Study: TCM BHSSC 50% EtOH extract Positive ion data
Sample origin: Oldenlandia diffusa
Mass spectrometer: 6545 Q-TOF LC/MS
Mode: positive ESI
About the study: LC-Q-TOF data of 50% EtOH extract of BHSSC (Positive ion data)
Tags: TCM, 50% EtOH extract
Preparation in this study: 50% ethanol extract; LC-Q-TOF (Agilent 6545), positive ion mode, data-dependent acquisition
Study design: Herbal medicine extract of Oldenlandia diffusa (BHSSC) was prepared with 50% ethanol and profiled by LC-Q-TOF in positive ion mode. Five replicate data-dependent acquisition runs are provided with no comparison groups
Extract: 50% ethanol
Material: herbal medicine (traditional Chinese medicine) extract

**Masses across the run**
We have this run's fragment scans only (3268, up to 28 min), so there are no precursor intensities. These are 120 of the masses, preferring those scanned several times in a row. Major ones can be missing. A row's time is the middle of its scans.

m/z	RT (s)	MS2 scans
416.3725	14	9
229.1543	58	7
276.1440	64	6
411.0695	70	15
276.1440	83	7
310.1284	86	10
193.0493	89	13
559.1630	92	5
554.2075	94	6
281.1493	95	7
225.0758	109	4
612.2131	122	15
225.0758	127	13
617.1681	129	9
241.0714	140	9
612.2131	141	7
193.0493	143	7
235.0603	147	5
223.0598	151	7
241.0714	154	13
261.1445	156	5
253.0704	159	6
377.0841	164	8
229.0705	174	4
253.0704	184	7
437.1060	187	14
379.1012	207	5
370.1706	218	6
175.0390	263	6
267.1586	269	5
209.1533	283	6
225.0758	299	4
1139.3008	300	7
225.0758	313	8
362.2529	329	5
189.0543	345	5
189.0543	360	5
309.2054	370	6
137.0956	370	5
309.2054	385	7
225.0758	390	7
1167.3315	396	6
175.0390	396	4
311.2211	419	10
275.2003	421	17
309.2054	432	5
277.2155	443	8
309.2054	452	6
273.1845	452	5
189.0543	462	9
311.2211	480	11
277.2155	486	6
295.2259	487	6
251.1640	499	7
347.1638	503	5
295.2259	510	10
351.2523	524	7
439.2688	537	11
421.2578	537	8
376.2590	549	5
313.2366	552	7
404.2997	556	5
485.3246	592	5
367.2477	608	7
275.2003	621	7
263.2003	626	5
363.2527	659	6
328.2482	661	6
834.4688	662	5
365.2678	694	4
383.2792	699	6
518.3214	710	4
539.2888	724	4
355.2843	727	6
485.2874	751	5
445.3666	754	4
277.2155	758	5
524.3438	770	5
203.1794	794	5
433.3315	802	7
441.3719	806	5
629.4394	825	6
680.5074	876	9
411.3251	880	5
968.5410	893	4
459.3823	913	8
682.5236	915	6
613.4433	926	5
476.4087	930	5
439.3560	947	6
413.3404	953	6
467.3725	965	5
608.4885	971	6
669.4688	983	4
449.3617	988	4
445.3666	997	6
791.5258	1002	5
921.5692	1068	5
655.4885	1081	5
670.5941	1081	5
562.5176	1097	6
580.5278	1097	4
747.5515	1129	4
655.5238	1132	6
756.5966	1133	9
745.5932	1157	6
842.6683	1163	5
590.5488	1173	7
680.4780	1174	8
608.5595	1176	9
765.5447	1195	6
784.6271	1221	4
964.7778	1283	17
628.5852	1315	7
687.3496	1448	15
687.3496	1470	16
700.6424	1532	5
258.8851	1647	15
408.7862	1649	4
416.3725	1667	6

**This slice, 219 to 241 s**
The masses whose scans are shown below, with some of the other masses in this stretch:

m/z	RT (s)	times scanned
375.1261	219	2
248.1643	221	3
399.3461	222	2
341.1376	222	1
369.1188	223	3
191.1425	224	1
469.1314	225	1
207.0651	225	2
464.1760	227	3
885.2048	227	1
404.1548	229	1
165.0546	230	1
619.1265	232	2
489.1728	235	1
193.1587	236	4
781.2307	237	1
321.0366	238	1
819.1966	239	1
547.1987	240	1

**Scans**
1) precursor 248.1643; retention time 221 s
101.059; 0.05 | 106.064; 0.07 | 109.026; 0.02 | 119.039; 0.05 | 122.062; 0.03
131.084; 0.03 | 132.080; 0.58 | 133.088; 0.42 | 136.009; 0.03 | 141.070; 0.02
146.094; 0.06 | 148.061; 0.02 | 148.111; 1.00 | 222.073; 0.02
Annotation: Ion C15H22NO2+, likely [M+H]+ of C15H21NO2; structure open.
Peak formulas, by exact mass:
101.059 C5H9O2+
106.064 C7H8N+
132.080 C9H10N+
148.111 C10H14N+

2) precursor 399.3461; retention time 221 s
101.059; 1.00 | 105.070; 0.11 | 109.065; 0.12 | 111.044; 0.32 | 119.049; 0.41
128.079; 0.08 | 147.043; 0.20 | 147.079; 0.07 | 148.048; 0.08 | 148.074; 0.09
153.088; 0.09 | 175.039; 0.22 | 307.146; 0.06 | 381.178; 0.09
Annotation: Ion C24H47O4+, likely [M+H]+ of C24H46O4; structure open. Likely class: Fatty Acyls.
Candidates for C24H46O4 [M+H]+, with the chance of each:
bis(7-methyloctyl) hexanedioate, CC(C)CCCCCCOC(=O)CCCCC(=O)OCCCCCCC(C)C 0.13
dinonyl hexanedioate, CCCCCCCCCOC(=O)CCCCC(=O)OCCCCCCCCC 0.07
6-octadecoxy-6-oxohexanoic acid, CCCCCCCCCCCCCCCCCCOC(=O)CCCCC(=O)O 0.06
6-O-decyl 1-O-octyl hexanedioate, CCCCCCCCCCOC(=O)CCCCC(=O)OCCCCCCCC 0.03
6-(16-methylheptadecoxy)-6-oxohexanoic acid, CC(C)CCCCCCCCCCCCCCCOC(=O)CCCCC(=O)O 0.03
other 0.68
Peak formulas, by exact mass:
101.059 C5H9O2+
105.070 C8H9+
109.065 C7H9O+
111.044 C6H7O2+
119.049 C8H7O+
147.079 C10H11O+

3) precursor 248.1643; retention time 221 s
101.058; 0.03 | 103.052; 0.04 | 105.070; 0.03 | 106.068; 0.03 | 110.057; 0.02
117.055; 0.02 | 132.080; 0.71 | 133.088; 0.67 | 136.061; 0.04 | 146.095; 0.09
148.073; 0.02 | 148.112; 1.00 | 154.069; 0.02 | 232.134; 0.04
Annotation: Ion C15H22NO2+, likely [M+H]+ of C15H21NO2; structure open.
Peak formulas, by exact mass:
132.080 C9H10N+
146.095 C10H12N+
148.112 C10H14N+

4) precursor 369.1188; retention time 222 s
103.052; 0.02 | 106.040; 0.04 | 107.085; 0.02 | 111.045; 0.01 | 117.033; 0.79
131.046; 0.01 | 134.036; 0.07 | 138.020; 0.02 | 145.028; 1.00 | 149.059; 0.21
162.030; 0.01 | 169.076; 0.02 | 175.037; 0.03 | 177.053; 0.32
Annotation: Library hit: Methyl chlorogenate; C17H20O9; [M+H]+; COC(=O)C1(O)CC(O)C(O)C(OC(=O)C=Cc2ccc(O)c(O)c2)C1.
Peak formulas, by exact mass:
117.033 C8H5O+
145.028 C9H5O2+
149.059 C9H9O2+
177.053 C10H9O3+

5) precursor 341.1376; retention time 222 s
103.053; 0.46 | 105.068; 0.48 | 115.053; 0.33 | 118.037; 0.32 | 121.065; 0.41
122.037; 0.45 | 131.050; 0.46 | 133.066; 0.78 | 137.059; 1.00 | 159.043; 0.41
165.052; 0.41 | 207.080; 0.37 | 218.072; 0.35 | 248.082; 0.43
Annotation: Ion formula C20H21O5+; adduct and structure open.

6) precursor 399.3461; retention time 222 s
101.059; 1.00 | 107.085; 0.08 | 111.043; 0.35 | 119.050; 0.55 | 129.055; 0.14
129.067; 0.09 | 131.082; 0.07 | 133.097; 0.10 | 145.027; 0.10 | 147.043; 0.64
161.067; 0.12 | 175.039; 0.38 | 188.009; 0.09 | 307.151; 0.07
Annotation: Ion C24H47O4+, likely [M+H]+ of C24H46O4; structure open.

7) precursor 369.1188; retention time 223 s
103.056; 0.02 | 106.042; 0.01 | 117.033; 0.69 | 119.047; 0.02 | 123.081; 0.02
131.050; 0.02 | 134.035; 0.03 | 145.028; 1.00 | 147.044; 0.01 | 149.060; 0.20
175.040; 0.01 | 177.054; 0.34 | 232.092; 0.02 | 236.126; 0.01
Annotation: C17H20O9, seen as [M+H]+. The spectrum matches Methyl chlorogenate, COC(=O)C1(O)CC(O)C(O)C(OC(=O)C=Cc2ccc(O)c(O)c2)C1 (MSI level 2). The spectrum does not separate it from 4-Feruloylquinic acid (COc1cc(C=CC(=O)OC2C(O)CC(O)(C(=O)O)CC2O)ccc1O).
Peak formulas, by exact mass:
117.033 C8H5O+
145.028 C9H5O2+
149.060 C9H9O2+
177.054 C10H9O3+

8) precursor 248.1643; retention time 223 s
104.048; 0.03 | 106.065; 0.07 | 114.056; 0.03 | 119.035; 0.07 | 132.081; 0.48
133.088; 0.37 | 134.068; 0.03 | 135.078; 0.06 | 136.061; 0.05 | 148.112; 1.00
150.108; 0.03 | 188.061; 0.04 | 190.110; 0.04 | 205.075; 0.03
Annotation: Fragments with one fitting formula: 148.112 C10H14N+, 106.065 C7H8N+.

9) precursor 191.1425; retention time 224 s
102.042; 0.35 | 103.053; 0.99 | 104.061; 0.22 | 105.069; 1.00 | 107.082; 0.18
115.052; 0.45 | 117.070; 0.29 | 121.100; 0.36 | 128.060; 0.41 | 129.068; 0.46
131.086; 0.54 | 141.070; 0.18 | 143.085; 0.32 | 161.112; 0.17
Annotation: Ion formula C13H19O+; adduct and structure open. This ion alone may not settle the call.
Peak formulas, by exact mass:
103.053 C8H7+ loss of C5H12O
104.061 C8H8+•
105.069 C8H9+ loss of C5H10O
117.070 C9H9+ loss of C4H10O
129.068 C10H9+
143.085 C11H11+

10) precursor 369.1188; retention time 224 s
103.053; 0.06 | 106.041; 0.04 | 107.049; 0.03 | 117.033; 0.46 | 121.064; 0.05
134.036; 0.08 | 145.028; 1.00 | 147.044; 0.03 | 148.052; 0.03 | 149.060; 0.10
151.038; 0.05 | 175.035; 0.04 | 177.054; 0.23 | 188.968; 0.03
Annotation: Formula C17H20O9, ion [M+H]+. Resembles Methyl chlorogenate (COC(=O)C1(O)CC(O)C(O)C(OC(=O)C=Cc2ccc(O)c(O)c2)C1) but not peak for peak; possibly an isomer. The isomer 4-Feruloylquinic acid (COc1cc(C=CC(=O)OC2C(O)CC(O)(C(=O)O)CC2O)ccc1O) fits about as well.
Peak formulas, by exact mass:
117.033 C8H5O+
121.064 C8H9O+
145.028 C9H5O2+
149.060 C9H9O2+
177.054 C10H9O3+

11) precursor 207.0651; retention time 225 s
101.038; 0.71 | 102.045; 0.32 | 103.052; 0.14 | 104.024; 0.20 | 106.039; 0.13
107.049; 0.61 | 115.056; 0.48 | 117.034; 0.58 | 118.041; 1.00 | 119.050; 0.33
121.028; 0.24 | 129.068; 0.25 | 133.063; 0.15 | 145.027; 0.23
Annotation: Ion formula C11H11O4+; adduct and structure open. This ion alone may not settle the call.
Peak formulas, by exact mass:
101.038 C8H5+
102.045 C8H6+•
107.049 C7H7O+
117.034 C8H5O+ loss of C3H6O3
118.041 C8H6O+•
121.028 C7H5O2+ loss of C4H6O2
133.063 C9H9O+ loss of C2H2O3
145.027 C9H5O2+ loss of C2H6O2

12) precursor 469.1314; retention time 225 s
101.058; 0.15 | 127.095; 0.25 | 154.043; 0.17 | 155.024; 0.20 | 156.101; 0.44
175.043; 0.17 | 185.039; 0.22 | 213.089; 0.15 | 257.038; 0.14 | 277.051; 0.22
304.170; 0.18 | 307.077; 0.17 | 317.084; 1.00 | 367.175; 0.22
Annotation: Ion formula C19H26NaO12+; adduct and structure open. This ion alone may not settle the call.

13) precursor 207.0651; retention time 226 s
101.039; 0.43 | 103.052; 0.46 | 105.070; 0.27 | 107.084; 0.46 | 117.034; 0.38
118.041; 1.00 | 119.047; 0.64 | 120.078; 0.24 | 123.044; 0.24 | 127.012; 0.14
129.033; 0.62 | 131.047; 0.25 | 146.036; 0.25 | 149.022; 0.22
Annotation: Ion formula C11H11O4+; adduct and structure open. This ion alone may not settle the call.
Peak formulas, by exact mass:
101.039 C8H5+
105.070 C8H9+
107.084 C8H11+ loss of C3O4
117.034 C8H5O+ loss of C3H6O3
118.041 C8H6O+•
123.044 C7H7O2+ loss of C4H4O2
129.033 C9H5O+ loss of C2H6O3
146.036 C9H6O2+•

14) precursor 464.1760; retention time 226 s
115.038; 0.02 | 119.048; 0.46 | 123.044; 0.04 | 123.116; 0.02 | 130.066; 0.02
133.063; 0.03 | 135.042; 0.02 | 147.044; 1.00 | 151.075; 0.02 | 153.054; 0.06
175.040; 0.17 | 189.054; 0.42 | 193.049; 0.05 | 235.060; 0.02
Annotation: Ion C19H30NO12+, likely [M+NH4]+ of C19H26O12; structure open.
Candidates for C19H26O12 [M+NH4]+, with the chance of each:
Daphylloside, COC(=O)C1=COC(OC2OC(CO)C(O)C(O)C2O)C2C(COC(C)=O)=CC(O)C12 0.33
other 0.67
Peak formulas, by exact mass:
119.048 C8H7O+
123.044 C7H7O2+
147.044 C9H7O2+
153.054 C8H9O3+
189.054 C11H9O3+
193.049 C10H9O4+

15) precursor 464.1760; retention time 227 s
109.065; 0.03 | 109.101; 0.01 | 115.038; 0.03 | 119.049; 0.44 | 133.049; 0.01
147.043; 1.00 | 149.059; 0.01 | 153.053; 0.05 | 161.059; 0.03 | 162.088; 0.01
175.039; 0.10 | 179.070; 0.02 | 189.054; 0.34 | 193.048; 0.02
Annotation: Ion C19H30NO12+, likely [M+NH4]+ of C19H26O12; structure open. Likely class: Prenol lipids.
Candidates for C19H26O12 [M+NH4]+, with the chance of each:
Daphylloside, COC(=O)C1=COC(OC2OC(CO)C(O)C(O)C2O)C2C(COC(C)=O)=CC(O)C12 0.33
other 0.67
Peak formulas, by exact mass:
119.049 C8H7O+
147.043 C9H7O2+
153.053 C8H9O3+
175.039 C10H7O3+
189.054 C11H9O3+

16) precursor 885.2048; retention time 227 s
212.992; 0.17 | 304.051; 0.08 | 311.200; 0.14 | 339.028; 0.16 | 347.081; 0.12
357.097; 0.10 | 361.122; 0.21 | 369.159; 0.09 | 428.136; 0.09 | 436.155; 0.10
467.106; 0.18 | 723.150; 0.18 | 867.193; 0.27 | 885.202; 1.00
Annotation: Mass differences fit H2O to 867.193, C6H10O5 to 723.150.

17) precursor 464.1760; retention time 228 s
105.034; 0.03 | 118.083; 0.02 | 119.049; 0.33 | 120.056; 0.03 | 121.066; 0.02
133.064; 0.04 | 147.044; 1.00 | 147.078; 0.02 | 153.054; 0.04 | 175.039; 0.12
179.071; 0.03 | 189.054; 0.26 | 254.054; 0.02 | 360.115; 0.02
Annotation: Ion C19H30NO12+, likely [M+NH4]+ of C19H26O12; structure open.
Candidates for C19H26O12 [M+NH4]+, with the chance of each:
Daphylloside, COC(=O)C1=COC(OC2OC(CO)C(O)C(O)C2O)C2C(COC(C)=O)=CC(O)C12 0.33
other 0.67
Peak formulas, by exact mass:
119.049 C8H7O+
147.044 C9H7O2+
189.054 C11H9O3+

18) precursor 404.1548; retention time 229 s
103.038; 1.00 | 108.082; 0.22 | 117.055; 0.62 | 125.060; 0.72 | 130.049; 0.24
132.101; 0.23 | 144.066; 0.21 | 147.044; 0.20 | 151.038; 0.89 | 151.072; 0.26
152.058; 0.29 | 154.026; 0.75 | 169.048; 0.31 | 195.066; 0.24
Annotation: Fragments with one fitting formula: 125.060 C7H9O2+, 103.038 C4H7O3+.

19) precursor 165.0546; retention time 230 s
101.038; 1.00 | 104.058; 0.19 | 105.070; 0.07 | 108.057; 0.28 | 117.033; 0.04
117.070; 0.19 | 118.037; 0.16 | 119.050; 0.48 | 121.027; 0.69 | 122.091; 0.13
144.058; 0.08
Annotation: Ion formula C9H9O3+; adduct and structure open.
Peak formulas, by exact mass:
101.038 C8H5+ loss of CH2O2 + H2O
108.057 C7H8O+•
117.033 C8H5O+ loss of CH4O2
121.027 C7H5O2+ loss of C2H4O

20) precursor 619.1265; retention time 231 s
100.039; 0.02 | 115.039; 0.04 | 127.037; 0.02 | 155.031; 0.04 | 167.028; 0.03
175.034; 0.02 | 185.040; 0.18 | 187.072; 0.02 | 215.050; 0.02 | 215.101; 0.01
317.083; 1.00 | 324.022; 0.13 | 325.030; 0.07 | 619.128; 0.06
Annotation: [M+Na]+ of C26H28O16; a weak lead is Quercetin 3-sambubioside, O=c1c(OC2OC(CO)C(O)C(O)C2OC2OCC(O)C(O)C2O)c(-c2ccc(O)c(O)c2)oc2cc(O)cc(O)c12 or something close to it.
Candidates for C26H28O16 [M+Na]+, with the chance of each:
Quercetin 3-sambubioside, O=c1c(OC2OC(CO)C(O)C(O)C2OC2OCC(O)C(O)C2O)c(-c2ccc(O)c(O)c2)oc2cc(O)cc(O)c12 0.29
Quercetin-3-O-vicianoside, O=c1c(OC2OC(COC3OCC(O)C(O)C3O)C(O)C(O)C2O)c(-c2ccc(O)c(O)c2)oc2cc(O)cc(O)c12 0.05
other 0.66
Peak formulas, by exact mass:
185.040 C6H10NaO5+
317.083 C11H18NaO9+
324.022 C15H9NaO7+•
325.030 C15H10NaO7+
619.128 C26H28NaO16+ (precursor)

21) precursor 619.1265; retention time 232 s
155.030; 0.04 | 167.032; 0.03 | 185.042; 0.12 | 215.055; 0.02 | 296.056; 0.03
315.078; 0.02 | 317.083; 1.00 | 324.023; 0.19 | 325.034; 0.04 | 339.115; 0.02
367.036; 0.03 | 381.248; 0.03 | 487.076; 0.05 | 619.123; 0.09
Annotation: [M+Na]+ of C26H28O16; a weak lead is Quercetin 3-sambubioside, O=c1c(OC2OC(CO)C(O)C(O)C2OC2OCC(O)C(O)C2O)c(-c2ccc(O)c(O)c2)oc2cc(O)cc(O)c12 or something close to it. Likely class: Flavonoids.
Candidates for C26H28O16 [M+Na]+, with the chance of each:
Quercetin 3-sambubioside, O=c1c(OC2OC(CO)C(O)C(O)C2OC2OCC(O)C(O)C2O)c(-c2ccc(O)c(O)c2)oc2cc(O)cc(O)c12 0.29
Quercetin-3-O-vicianoside, O=c1c(OC2OC(COC3OCC(O)C(O)C3O)C(O)C(O)C2O)c(-c2ccc(O)c(O)c2)oc2cc(O)cc(O)c12 0.05
other 0.66
Peak formulas, by exact mass:
185.042 C6H10NaO5+
317.083 C11H18NaO9+
324.023 C15H9NaO7+•
619.123 C26H28NaO16+ (precursor)

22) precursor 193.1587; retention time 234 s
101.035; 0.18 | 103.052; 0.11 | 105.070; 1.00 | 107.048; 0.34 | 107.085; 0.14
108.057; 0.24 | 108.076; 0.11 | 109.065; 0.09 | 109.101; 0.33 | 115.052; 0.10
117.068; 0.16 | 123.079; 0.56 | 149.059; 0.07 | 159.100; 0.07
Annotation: Ion C13H21O+, likely [M+H]+ of C13H20O; structure open.
Peak formulas, by exact mass:
105.070 C8H9+ loss of C5H12O
107.048 C7H7O+ loss of C6H14
107.085 C8H11+ loss of C5H10O
108.057 C7H8O+•
109.065 C7H9O+ loss of C6H12
109.101 C8H13+ loss of C5H8O
123.079 C8H11O+ loss of C5H10

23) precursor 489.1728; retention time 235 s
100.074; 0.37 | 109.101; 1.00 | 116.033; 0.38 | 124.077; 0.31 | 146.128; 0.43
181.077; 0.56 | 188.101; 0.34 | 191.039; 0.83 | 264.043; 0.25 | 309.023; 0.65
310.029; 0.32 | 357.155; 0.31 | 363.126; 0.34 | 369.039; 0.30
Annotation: Fragments with one fitting formula: 146.128 C6H16N3O+, 109.101 C8H13+.

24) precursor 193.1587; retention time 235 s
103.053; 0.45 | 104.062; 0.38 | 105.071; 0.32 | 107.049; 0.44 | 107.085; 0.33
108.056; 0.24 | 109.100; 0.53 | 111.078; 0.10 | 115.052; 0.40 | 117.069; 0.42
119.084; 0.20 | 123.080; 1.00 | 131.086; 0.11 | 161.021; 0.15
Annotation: Ion C13H21O+, likely [M+H]+ of C13H20O; structure open. This scan alone may not settle the call.
Peak formulas, by exact mass:
103.053 C8H7+
104.062 C8H8+•
107.049 C7H7O+ loss of C6H14
107.085 C8H11+ loss of C5H10O
108.056 C7H8O+•
109.100 C8H13+ loss of C5H8O
123.080 C8H11O+ loss of C5H10

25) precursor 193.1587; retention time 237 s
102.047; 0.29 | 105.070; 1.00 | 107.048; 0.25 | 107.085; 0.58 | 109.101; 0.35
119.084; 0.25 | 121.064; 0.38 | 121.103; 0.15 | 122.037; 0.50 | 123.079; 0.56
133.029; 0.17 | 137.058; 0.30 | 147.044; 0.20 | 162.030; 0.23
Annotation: Best ion formula, uncertain: C13H21O+.

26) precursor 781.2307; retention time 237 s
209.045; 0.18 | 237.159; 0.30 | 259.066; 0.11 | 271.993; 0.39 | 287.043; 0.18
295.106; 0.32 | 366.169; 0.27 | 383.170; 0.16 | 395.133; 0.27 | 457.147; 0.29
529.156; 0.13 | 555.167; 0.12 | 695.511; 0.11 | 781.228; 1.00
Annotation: Best ion formula, uncertain: C34H46KO18+. This ion alone may not settle the call.

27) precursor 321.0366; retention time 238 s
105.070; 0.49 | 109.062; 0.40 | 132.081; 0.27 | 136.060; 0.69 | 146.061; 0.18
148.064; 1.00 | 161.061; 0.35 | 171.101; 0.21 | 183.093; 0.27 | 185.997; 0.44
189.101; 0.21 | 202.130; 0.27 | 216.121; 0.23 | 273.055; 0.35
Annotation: Best ion formula, uncertain: C12H18O4PS2+.

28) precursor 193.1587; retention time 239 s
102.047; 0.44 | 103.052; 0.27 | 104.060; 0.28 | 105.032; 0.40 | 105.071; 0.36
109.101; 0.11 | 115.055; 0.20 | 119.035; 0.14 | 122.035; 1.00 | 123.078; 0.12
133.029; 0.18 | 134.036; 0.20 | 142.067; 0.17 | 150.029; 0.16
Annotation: Best ion formula, uncertain: C13H21O+. This scan alone may not settle the call. Some main peaks are unassigned, so the spectrum may be mixed.

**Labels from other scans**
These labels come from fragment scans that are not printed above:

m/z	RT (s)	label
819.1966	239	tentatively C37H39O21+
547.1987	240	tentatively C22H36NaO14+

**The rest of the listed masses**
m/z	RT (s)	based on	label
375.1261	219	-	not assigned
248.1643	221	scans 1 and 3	probably C15H21NO2 [M+H]+
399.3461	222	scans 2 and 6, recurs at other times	probably C24H46O4 [M+H]+ (perhaps background, or a peak's tail)
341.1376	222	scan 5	probably C20H21O5+
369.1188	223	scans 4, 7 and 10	putatively Methyl chlorogenate, C17H20O9 [M+H]+
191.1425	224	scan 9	probably C13H19O+
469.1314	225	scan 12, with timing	probably [M+Na]+ of the molecule that gives 464.1760 (C19H26O12)
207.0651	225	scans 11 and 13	probably C11H11O4+
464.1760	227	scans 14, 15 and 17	probably C19H26O12 [M+NH4]+
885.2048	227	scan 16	not assigned
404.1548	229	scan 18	not assigned
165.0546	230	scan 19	C9H9O3+
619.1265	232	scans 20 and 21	tentatively Quercetin 3-sambubioside or an isomer, C26H28O16 [M+Na]+
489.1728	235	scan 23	not assigned
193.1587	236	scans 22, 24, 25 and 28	probably C13H20O [M+H]+
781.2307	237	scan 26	tentatively C34H46KO18+
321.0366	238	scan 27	tentatively C12H18O4PS2+

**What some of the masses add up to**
- At 227 s, 2 masses probably come from one molecule, C19H26O12: 464.1760 [M+NH4]+ and 469.1314 [M+Na]+.